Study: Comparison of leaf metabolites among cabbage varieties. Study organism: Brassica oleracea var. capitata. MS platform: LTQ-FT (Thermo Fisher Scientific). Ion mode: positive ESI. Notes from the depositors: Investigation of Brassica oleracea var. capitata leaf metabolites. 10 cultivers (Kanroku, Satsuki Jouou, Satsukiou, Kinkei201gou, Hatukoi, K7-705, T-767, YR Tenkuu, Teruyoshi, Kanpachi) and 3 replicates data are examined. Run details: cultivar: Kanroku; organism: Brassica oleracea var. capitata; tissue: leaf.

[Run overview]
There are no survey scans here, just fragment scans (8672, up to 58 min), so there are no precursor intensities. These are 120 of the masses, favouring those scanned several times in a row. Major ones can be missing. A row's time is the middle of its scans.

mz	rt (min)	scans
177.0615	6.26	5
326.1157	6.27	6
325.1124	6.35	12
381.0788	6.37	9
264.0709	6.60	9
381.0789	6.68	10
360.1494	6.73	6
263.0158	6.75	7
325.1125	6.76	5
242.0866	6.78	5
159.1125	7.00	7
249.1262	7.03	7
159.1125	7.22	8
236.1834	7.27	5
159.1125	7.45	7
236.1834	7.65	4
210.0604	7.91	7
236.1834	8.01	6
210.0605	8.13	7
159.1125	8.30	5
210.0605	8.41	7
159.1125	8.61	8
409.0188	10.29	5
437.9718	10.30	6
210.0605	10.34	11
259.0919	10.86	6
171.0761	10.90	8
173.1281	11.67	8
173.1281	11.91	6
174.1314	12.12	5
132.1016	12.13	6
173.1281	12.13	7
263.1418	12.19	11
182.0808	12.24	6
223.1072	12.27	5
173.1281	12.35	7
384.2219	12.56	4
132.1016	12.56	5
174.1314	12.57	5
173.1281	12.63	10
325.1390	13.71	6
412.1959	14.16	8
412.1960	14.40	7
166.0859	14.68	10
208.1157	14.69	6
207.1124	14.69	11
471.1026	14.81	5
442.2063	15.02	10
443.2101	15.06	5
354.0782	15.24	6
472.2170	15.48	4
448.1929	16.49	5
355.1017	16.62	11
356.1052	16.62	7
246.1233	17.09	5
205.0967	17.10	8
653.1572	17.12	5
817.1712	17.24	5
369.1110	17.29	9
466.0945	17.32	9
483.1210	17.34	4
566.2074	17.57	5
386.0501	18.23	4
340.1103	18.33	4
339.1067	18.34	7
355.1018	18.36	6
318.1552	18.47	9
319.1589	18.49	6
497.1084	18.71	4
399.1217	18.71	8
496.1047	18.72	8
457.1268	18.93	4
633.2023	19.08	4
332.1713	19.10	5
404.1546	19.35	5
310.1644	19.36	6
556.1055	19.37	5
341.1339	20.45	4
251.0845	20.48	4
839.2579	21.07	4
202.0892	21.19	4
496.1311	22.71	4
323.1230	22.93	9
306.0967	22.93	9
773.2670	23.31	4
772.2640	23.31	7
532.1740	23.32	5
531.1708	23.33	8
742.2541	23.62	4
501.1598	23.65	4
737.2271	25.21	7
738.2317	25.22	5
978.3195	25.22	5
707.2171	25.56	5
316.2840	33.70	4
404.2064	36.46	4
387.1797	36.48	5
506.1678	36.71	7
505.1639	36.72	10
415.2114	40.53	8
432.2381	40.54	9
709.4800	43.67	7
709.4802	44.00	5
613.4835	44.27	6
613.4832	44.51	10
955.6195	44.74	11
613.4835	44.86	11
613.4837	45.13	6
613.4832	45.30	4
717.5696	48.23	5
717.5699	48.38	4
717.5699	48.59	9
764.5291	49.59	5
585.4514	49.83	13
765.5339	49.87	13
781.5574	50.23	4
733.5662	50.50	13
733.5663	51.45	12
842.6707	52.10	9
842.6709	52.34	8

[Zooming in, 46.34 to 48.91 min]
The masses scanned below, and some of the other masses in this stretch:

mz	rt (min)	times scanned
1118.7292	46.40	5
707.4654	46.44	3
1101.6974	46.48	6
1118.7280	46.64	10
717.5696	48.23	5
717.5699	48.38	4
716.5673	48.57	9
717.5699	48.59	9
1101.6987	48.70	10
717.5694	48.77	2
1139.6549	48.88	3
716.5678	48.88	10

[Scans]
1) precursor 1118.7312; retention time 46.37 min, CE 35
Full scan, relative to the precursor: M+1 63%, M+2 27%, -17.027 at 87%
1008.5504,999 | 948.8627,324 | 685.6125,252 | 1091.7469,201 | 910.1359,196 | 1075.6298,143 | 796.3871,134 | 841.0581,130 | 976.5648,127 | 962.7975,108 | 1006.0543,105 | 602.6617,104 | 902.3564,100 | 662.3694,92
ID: Ion formula probably C60H96N9O11+. Another ion of the same compound would help confirm this. Some main peaks are unassigned, so the spectrum may be mixed.

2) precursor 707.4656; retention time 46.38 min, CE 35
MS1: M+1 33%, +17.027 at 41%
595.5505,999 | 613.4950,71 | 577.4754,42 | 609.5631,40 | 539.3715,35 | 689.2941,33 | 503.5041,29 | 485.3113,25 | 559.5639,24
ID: Ion formula probably C38H69NaO8P+. Another ion of the same compound would help confirm this. Some main peaks are unassigned, so the spectrum may be mixed.

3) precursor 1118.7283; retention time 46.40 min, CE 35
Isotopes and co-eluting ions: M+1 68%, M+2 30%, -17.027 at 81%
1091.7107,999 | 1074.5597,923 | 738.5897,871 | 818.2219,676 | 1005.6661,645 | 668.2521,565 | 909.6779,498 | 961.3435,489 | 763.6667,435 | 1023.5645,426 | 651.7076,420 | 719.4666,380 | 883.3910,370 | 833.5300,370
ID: Ion formula probably C60H96N9O11+. Another ion of the same compound would help confirm this. Some main peaks are unassigned, so the spectrum may be mixed.

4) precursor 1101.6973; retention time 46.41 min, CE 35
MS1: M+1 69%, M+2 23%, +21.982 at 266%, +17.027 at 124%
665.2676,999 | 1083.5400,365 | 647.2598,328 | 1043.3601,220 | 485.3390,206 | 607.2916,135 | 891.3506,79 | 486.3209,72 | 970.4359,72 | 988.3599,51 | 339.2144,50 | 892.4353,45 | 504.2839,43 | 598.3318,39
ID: [M+H]+ of C60H92N8O11; a weak lead is Aureobasidin A, CCC(C)C1NC(=O)C2CCCN2C(=O)C(Cc2ccccc2)N(C)C(=O)C(Cc2ccccc2)NC(=O)C(C(C)C)N(C)C(=O)C(C(C)CC)OC(=O)C(C(C)(C)O)N(C)C(=O)C(CC(C)C)NC(=O)C(C(C)C)N(C)C1=O or something close to it. A better scan would help confirm this.

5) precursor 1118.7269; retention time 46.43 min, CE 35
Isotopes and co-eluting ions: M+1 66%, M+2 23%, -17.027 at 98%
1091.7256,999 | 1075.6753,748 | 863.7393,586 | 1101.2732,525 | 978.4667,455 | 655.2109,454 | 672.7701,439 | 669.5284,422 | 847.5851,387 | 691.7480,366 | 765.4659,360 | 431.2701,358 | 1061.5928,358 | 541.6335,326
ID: Ion formula probably C60H96N9O11+. Another ion of the same compound would help confirm this. Some main peaks are unassigned, so the spectrum may be mixed.

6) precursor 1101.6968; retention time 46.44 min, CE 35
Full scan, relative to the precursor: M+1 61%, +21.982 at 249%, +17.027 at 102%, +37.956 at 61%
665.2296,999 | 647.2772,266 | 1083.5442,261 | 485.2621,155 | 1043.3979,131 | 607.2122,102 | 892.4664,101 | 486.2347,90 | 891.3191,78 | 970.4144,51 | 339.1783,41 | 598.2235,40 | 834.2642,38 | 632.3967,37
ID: [M+H]+ of C60H92N8O11; a weak lead is Aureobasidin A, CCC(C)C1NC(=O)C2CCCN2C(=O)C(Cc2ccccc2)N(C)C(=O)C(Cc2ccccc2)NC(=O)C(C(C)C)N(C)C(=O)C(C(C)CC)OC(=O)C(C(C)(C)O)N(C)C(=O)C(CC(C)C)NC(=O)C(C(C)C)N(C)C1=O or something close to it. A better scan would help confirm this.
Fragment ions:
  665.2296 C30H33N8O10+

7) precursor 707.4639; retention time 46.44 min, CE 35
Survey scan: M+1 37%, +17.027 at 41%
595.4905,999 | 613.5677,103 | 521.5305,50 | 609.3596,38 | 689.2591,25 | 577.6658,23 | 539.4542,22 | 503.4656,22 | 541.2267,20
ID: Ion formula probably C38H69NaO8P+. Another ion of the same compound would help confirm this.

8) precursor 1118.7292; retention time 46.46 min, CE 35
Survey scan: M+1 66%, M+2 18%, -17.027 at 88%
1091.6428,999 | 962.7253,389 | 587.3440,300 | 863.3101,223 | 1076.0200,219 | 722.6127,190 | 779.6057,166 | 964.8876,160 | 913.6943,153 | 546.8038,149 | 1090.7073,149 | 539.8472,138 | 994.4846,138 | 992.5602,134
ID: Ion formula probably C60H96N9O11+. Another ion of the same compound would help confirm this. Some main peaks are unassigned, so the spectrum may be mixed.

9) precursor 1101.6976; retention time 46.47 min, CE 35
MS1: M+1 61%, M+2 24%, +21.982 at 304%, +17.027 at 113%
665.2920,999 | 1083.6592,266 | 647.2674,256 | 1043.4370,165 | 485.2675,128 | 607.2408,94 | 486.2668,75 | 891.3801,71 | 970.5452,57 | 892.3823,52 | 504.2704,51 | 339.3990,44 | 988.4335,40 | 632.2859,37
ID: [M+H]+ of C60H92N8O11; a weak lead is Aureobasidin A, CCC(C)C1NC(=O)C2CCCN2C(=O)C(Cc2ccccc2)N(C)C(=O)C(Cc2ccccc2)NC(=O)C(C(C)C)N(C)C(=O)C(C(C)CC)OC(=O)C(C(C)(C)O)N(C)C(=O)C(CC(C)C)NC(=O)C(C(C)C)N(C)C1=O or something close to it. A better scan would help confirm this.
Fragment ions:
  970.5452 C54H76N5O11+ loss of C6H17N3
  339.3990 C24H51+

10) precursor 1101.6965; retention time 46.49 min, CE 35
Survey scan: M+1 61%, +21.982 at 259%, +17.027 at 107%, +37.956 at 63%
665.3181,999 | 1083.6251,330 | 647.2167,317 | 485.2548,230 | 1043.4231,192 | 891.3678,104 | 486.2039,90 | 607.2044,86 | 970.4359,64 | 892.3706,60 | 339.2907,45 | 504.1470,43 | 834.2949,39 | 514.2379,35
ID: [M+H]+ of C60H92N8O11; a weak lead is Aureobasidin A, CCC(C)C1NC(=O)C2CCCN2C(=O)C(Cc2ccccc2)N(C)C(=O)C(Cc2ccccc2)NC(=O)C(C(C)C)N(C)C(=O)C(C(C)CC)OC(=O)C(C(C)(C)O)N(C)C(=O)C(CC(C)C)NC(=O)C(C(C)C)N(C)C1=O or something close to it. A better scan would help confirm this.
Fragment ions:
  647.2167 C30H31N8O9+
  607.2044 C30H31N4O10+
  339.2907 C21H39O3+

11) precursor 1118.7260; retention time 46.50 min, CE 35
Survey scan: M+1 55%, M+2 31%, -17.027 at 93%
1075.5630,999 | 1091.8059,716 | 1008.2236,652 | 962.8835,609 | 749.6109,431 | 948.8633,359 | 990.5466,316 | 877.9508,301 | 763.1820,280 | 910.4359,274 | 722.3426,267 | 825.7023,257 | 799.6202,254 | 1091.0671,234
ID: Ion formula probably C60H96N9O11+. Another ion of the same compound would help confirm this. Some main peaks are unassigned, so the spectrum may be mixed.

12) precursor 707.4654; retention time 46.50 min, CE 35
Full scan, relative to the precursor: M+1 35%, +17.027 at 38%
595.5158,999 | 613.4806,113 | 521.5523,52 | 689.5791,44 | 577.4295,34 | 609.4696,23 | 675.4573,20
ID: Ion formula probably C38H69NaO8P+. Another ion of the same compound would help confirm this. Some main peaks are unassigned, so the spectrum may be mixed.

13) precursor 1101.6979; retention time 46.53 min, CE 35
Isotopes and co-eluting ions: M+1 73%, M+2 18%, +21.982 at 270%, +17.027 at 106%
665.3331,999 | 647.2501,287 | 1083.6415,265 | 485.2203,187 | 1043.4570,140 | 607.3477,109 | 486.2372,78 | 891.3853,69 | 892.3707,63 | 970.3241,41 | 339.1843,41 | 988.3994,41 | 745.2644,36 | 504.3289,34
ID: [M+H]+ of C60H92N8O11; a weak lead is Aureobasidin A, CCC(C)C1NC(=O)C2CCCN2C(=O)C(Cc2ccccc2)N(C)C(=O)C(Cc2ccccc2)NC(=O)C(C(C)C)N(C)C(=O)C(C(C)CC)OC(=O)C(C(C)(C)O)N(C)C(=O)C(CC(C)C)NC(=O)C(C(C)C)N(C)C1=O or something close to it. A better scan would help confirm this.

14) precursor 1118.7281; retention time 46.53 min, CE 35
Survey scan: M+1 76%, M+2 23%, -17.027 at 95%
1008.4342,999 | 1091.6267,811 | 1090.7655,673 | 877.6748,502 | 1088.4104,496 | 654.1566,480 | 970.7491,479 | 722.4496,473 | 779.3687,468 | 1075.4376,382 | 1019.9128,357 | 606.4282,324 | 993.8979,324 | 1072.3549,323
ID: Ion formula probably C60H96N9O11+. Another ion of the same compound would help confirm this. Some main peaks are unassigned, so the spectrum may be mixed.

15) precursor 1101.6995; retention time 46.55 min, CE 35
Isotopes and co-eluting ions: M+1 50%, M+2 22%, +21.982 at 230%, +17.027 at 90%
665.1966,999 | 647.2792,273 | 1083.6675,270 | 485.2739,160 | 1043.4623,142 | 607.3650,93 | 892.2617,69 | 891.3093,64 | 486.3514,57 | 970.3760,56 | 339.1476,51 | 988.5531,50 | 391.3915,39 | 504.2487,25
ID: [M+H]+ of C60H92N8O11; a weak lead is Aureobasidin A, CCC(C)C1NC(=O)C2CCCN2C(=O)C(Cc2ccccc2)N(C)C(=O)C(Cc2ccccc2)NC(=O)C(C(C)C)N(C)C(=O)C(C(C)CC)OC(=O)C(C(C)(C)O)N(C)C(=O)C(CC(C)C)NC(=O)C(C(C)C)N(C)C1=O or something close to it. A better scan would help confirm this.
Fragment ions:
  665.1966 C29H29N8O11+

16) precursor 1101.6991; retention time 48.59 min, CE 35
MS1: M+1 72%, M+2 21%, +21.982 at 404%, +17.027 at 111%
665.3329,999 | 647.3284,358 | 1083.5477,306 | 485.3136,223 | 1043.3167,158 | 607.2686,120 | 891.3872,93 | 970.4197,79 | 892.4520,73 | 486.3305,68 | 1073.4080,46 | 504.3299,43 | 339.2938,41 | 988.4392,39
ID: [M+H]+ of C60H92N8O11; a weak lead is Aureobasidin A, CCC(C)C1NC(=O)C2CCCN2C(=O)C(Cc2ccccc2)N(C)C(=O)C(Cc2ccccc2)NC(=O)C(C(C)C)N(C)C(=O)C(C(C)CC)OC(=O)C(C(C)(C)O)N(C)C(=O)C(CC(C)C)NC(=O)C(C(C)C)N(C)C1=O or something close to it.

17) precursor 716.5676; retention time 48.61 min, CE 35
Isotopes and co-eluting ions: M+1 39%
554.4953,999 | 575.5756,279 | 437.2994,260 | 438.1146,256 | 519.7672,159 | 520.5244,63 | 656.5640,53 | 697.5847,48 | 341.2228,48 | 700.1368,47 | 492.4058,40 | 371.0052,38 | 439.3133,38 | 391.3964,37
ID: Ion formula probably C40H78NO9+. A better scan would help confirm this.
Fragment ions:
  575.5756 C39H75O2+ loss of CH3NO7
  554.4953 C37H64NO2+

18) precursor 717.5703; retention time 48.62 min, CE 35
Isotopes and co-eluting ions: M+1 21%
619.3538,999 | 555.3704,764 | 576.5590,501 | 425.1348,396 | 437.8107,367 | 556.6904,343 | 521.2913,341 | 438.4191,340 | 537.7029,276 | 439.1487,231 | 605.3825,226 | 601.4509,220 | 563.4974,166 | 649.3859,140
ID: Ion formula probably C40H78NO9+. What was isolated is the M+1 isotope of that ion.

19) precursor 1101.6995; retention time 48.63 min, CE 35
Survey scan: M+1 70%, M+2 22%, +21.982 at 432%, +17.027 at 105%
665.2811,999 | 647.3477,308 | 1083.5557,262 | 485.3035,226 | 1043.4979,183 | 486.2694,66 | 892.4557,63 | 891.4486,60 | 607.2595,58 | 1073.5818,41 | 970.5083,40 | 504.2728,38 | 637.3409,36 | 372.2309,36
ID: [M+H]+ of C60H92N8O11; a weak lead is Aureobasidin A, CCC(C)C1NC(=O)C2CCCN2C(=O)C(Cc2ccccc2)N(C)C(=O)C(Cc2ccccc2)NC(=O)C(C(C)C)N(C)C(=O)C(C(C)CC)OC(=O)C(C(C)(C)O)N(C)C(=O)C(CC(C)C)NC(=O)C(C(C)C)N(C)C1=O or something close to it. A better scan would help confirm this.
Fragment ions:
  665.2811 C34H41N4O10+

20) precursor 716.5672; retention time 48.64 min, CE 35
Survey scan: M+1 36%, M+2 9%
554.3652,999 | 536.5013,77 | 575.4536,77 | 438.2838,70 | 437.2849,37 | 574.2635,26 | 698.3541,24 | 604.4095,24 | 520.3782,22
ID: Ion formula probably C40H78NO9+. A better scan would help confirm this. Some main peaks are unassigned, so the spectrum may be mixed.

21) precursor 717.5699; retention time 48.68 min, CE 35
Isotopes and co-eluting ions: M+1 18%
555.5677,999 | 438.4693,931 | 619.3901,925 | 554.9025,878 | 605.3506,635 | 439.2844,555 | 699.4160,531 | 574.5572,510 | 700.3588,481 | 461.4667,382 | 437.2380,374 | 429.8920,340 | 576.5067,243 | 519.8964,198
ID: Ion formula probably C40H78NO9+. What was isolated is the M+1 isotope of that ion.

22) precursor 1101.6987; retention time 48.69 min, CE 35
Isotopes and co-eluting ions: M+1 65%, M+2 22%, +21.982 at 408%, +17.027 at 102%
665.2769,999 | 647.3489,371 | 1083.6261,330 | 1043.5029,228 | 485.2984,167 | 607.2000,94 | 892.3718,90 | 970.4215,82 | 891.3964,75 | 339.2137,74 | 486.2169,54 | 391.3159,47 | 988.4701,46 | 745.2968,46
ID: [M+H]+ of C60H92N8O11; a weak lead is Aureobasidin A, CCC(C)C1NC(=O)C2CCCN2C(=O)C(Cc2ccccc2)N(C)C(=O)C(Cc2ccccc2)NC(=O)C(C(C)C)N(C)C(=O)C(C(C)CC)OC(=O)C(C(C)(C)O)N(C)C(=O)C(CC(C)C)NC(=O)C(C(C)C)N(C)C1=O or something close to it. A better scan would help confirm this.
Fragment ions:
  607.2000 C30H31N4O10+

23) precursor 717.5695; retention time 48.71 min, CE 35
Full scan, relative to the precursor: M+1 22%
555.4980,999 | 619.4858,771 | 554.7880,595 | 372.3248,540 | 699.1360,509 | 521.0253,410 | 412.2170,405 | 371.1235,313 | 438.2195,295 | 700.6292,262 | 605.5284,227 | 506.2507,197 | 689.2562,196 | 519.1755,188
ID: Ion formula probably C40H78NO9+. What was isolated is the M+1 isotope of that ion.

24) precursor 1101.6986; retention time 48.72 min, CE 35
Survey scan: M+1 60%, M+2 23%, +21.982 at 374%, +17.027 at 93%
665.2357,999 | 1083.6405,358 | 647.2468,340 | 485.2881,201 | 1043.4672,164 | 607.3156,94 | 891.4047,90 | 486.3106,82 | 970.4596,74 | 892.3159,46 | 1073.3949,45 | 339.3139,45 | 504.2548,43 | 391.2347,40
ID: [M+H]+ of C60H92N8O11; a weak lead is Aureobasidin A, CCC(C)C1NC(=O)C2CCCN2C(=O)C(Cc2ccccc2)N(C)C(=O)C(Cc2ccccc2)NC(=O)C(C(C)C)N(C)C(=O)C(C(C)CC)OC(=O)C(C(C)(C)O)N(C)C(=O)C(CC(C)C)NC(=O)C(C(C)C)N(C)C1=O or something close to it. A better scan would help confirm this.
Fragment ions:
  665.2357 C30H33N8O10+
  339.3139 C19H39N4O+

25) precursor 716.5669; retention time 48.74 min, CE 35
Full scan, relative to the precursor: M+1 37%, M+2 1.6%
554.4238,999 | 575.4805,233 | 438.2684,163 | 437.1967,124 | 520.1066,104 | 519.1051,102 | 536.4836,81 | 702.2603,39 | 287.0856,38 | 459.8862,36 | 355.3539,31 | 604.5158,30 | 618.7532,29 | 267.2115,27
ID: Ion formula probably C40H78NO9+. A better scan would help confirm this.
Fragment ions:
  554.4238 C28H60NO9+ loss of C12H18
  536.4836 C37H62NO+
  438.2684 C20H40NO9+

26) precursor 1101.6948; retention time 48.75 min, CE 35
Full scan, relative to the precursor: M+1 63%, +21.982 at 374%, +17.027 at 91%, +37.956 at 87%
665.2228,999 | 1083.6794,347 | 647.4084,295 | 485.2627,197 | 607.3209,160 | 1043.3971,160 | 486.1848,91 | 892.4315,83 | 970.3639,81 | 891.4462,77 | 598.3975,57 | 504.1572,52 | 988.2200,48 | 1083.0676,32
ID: [M+H]+ of C60H92N8O11; a weak lead is Aureobasidin A, CCC(C)C1NC(=O)C2CCCN2C(=O)C(Cc2ccccc2)N(C)C(=O)C(Cc2ccccc2)NC(=O)C(C(C)C)N(C)C(=O)C(C(C)CC)OC(=O)C(C(C)(C)O)N(C)C(=O)C(CC(C)C)NC(=O)C(C(C)C)N(C)C1=O or something close to it. A better scan would help confirm this.
Fragment ions:
  1083.6794 C60H91N8O10+ loss of H2O
  665.2228 C31H33N6O11+

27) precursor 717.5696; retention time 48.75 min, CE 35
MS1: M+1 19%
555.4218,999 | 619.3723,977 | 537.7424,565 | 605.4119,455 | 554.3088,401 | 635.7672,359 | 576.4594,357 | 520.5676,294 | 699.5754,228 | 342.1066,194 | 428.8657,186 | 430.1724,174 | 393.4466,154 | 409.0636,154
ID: Ion formula probably C40H78NO9+. What was isolated is the M+1 isotope of that ion.

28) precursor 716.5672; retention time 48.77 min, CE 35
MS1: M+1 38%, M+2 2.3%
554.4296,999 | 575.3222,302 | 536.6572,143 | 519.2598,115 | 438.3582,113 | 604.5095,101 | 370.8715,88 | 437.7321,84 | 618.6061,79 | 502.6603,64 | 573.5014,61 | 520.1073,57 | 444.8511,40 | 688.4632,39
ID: Ion formula probably C40H78NO9+. A better scan would help confirm this.
Fragment ions:
  604.5095 C34H70NO7+ loss of C6H8O2
  554.4296 C28H60NO9+ loss of C12H18
  438.3582 C26H48NO4+

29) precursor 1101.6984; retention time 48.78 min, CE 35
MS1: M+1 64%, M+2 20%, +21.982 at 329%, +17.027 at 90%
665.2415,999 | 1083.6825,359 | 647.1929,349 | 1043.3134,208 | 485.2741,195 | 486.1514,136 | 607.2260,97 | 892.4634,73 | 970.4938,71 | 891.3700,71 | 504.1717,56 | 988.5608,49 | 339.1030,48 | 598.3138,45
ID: [M+H]+ of C60H92N8O11; a weak lead is Aureobasidin A, CCC(C)C1NC(=O)C2CCCN2C(=O)C(Cc2ccccc2)N(C)C(=O)C(Cc2ccccc2)NC(=O)C(C(C)C)N(C)C(=O)C(C(C)CC)OC(=O)C(C(C)(C)O)N(C)C(=O)C(CC(C)C)NC(=O)C(C(C)C)N(C)C1=O or something close to it. A better scan would help confirm this.
Fragment ions:
  1083.6825 C60H91N8O10+ loss of H2O
  665.2415 C33H37N4O11+
  647.1929 C32H31N4O11+

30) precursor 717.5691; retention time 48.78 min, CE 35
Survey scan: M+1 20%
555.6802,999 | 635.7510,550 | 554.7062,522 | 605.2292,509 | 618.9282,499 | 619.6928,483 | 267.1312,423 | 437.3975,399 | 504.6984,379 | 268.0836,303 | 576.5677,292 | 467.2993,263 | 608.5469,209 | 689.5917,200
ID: Ion formula probably C40H78NO9+. What was isolated is the M+1 isotope of that ion.

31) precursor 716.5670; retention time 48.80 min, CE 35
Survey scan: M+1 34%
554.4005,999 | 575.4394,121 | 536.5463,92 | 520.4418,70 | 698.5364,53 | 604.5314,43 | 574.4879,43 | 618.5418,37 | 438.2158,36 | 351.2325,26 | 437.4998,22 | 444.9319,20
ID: Ion formula probably C40H78NO9+. A better scan would help confirm this. Some main peaks are unassigned, so the spectrum may be mixed.

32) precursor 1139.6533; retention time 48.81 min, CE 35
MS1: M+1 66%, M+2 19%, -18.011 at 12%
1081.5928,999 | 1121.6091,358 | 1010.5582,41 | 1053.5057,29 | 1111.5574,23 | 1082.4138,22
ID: [M+K]+ of C60H92N8O11; probably Aureobasidin A, CCC(C)C1NC(=O)C2CCCN2C(=O)C(Cc2ccccc2)N(C)C(=O)C(Cc2ccccc2)NC(=O)C(C(C)C)N(C)C(=O)C(C(C)CC)OC(=O)C(C(C)(C)O)N(C)C(=O)C(CC(C)C)NC(=O)C(C(C)C)N(C)C1=O or a near isomer. Another ion of the same compound would help confirm this.
Fragment ions:
  1081.5928 C58H86KN6O11+ loss of C2H6N2

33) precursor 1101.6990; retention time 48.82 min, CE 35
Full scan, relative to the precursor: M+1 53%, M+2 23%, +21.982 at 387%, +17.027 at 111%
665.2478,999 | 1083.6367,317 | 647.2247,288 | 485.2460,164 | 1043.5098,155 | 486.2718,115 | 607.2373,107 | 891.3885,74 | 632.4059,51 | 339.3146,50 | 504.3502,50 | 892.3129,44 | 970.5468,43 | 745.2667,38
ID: [M+H]+ of C60H92N8O11; a weak lead is Aureobasidin A, CCC(C)C1NC(=O)C2CCCN2C(=O)C(Cc2ccccc2)N(C)C(=O)C(Cc2ccccc2)NC(=O)C(C(C)C)N(C)C(=O)C(C(C)CC)OC(=O)C(C(C)(C)O)N(C)C(=O)C(CC(C)C)NC(=O)C(C(C)C)N(C)C1=O or something close to it. A better scan would help confirm this.
Fragment ions:
  970.5468 C54H76N5O11+ loss of C6H17N3
  665.2478 C33H37N4O11+
  339.3146 C19H39N4O+

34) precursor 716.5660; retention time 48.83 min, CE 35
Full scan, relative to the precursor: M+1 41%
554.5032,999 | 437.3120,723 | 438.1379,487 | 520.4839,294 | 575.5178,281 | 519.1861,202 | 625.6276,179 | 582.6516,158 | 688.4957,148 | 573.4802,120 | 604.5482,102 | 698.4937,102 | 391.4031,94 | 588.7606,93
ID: Ion formula probably C40H78NO9+. A better scan would help confirm this.
Fragment ions:
  604.5482 C35H74NO6+ loss of C5H4O3
  437.3120 C22H45O8+

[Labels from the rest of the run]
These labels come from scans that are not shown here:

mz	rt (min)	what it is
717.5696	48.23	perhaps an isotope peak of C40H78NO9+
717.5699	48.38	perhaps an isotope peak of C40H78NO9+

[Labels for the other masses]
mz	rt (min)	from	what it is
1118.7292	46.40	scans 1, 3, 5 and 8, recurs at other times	tentatively C60H96N9O11+ (the spectrum may be mixed) (perhaps background, or a peak's tail)
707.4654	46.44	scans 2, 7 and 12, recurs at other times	tentatively C38H69NaO8P+ (the spectrum may be mixed) (perhaps background, or a peak's tail)
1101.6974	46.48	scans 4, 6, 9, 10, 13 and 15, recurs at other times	tentatively Aureobasidin A or an isomer, C60H92N8O11 [M+H]+ (perhaps background, or a peak's tail)
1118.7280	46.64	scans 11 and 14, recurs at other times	tentatively C60H96N9O11+ (the spectrum may be mixed) (perhaps background, or a peak's tail)
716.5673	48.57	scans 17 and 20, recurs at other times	tentatively C40H78NO9+ (perhaps background, or a peak's tail)
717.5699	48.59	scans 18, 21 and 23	perhaps an isotope peak of C40H78NO9+
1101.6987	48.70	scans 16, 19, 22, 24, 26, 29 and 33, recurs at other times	tentatively Aureobasidin A or an isomer, C60H92N8O11 [M+H]+ (perhaps background, or a peak's tail)
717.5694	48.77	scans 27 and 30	perhaps an isotope peak of C40H78NO9+
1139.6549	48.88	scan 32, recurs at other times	likely Aureobasidin A or an isomer, C60H92N8O11 [M+K]+ (perhaps background, or a peak's tail)
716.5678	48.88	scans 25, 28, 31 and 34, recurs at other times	tentatively C40H78NO9+ (perhaps background, or a peak's tail)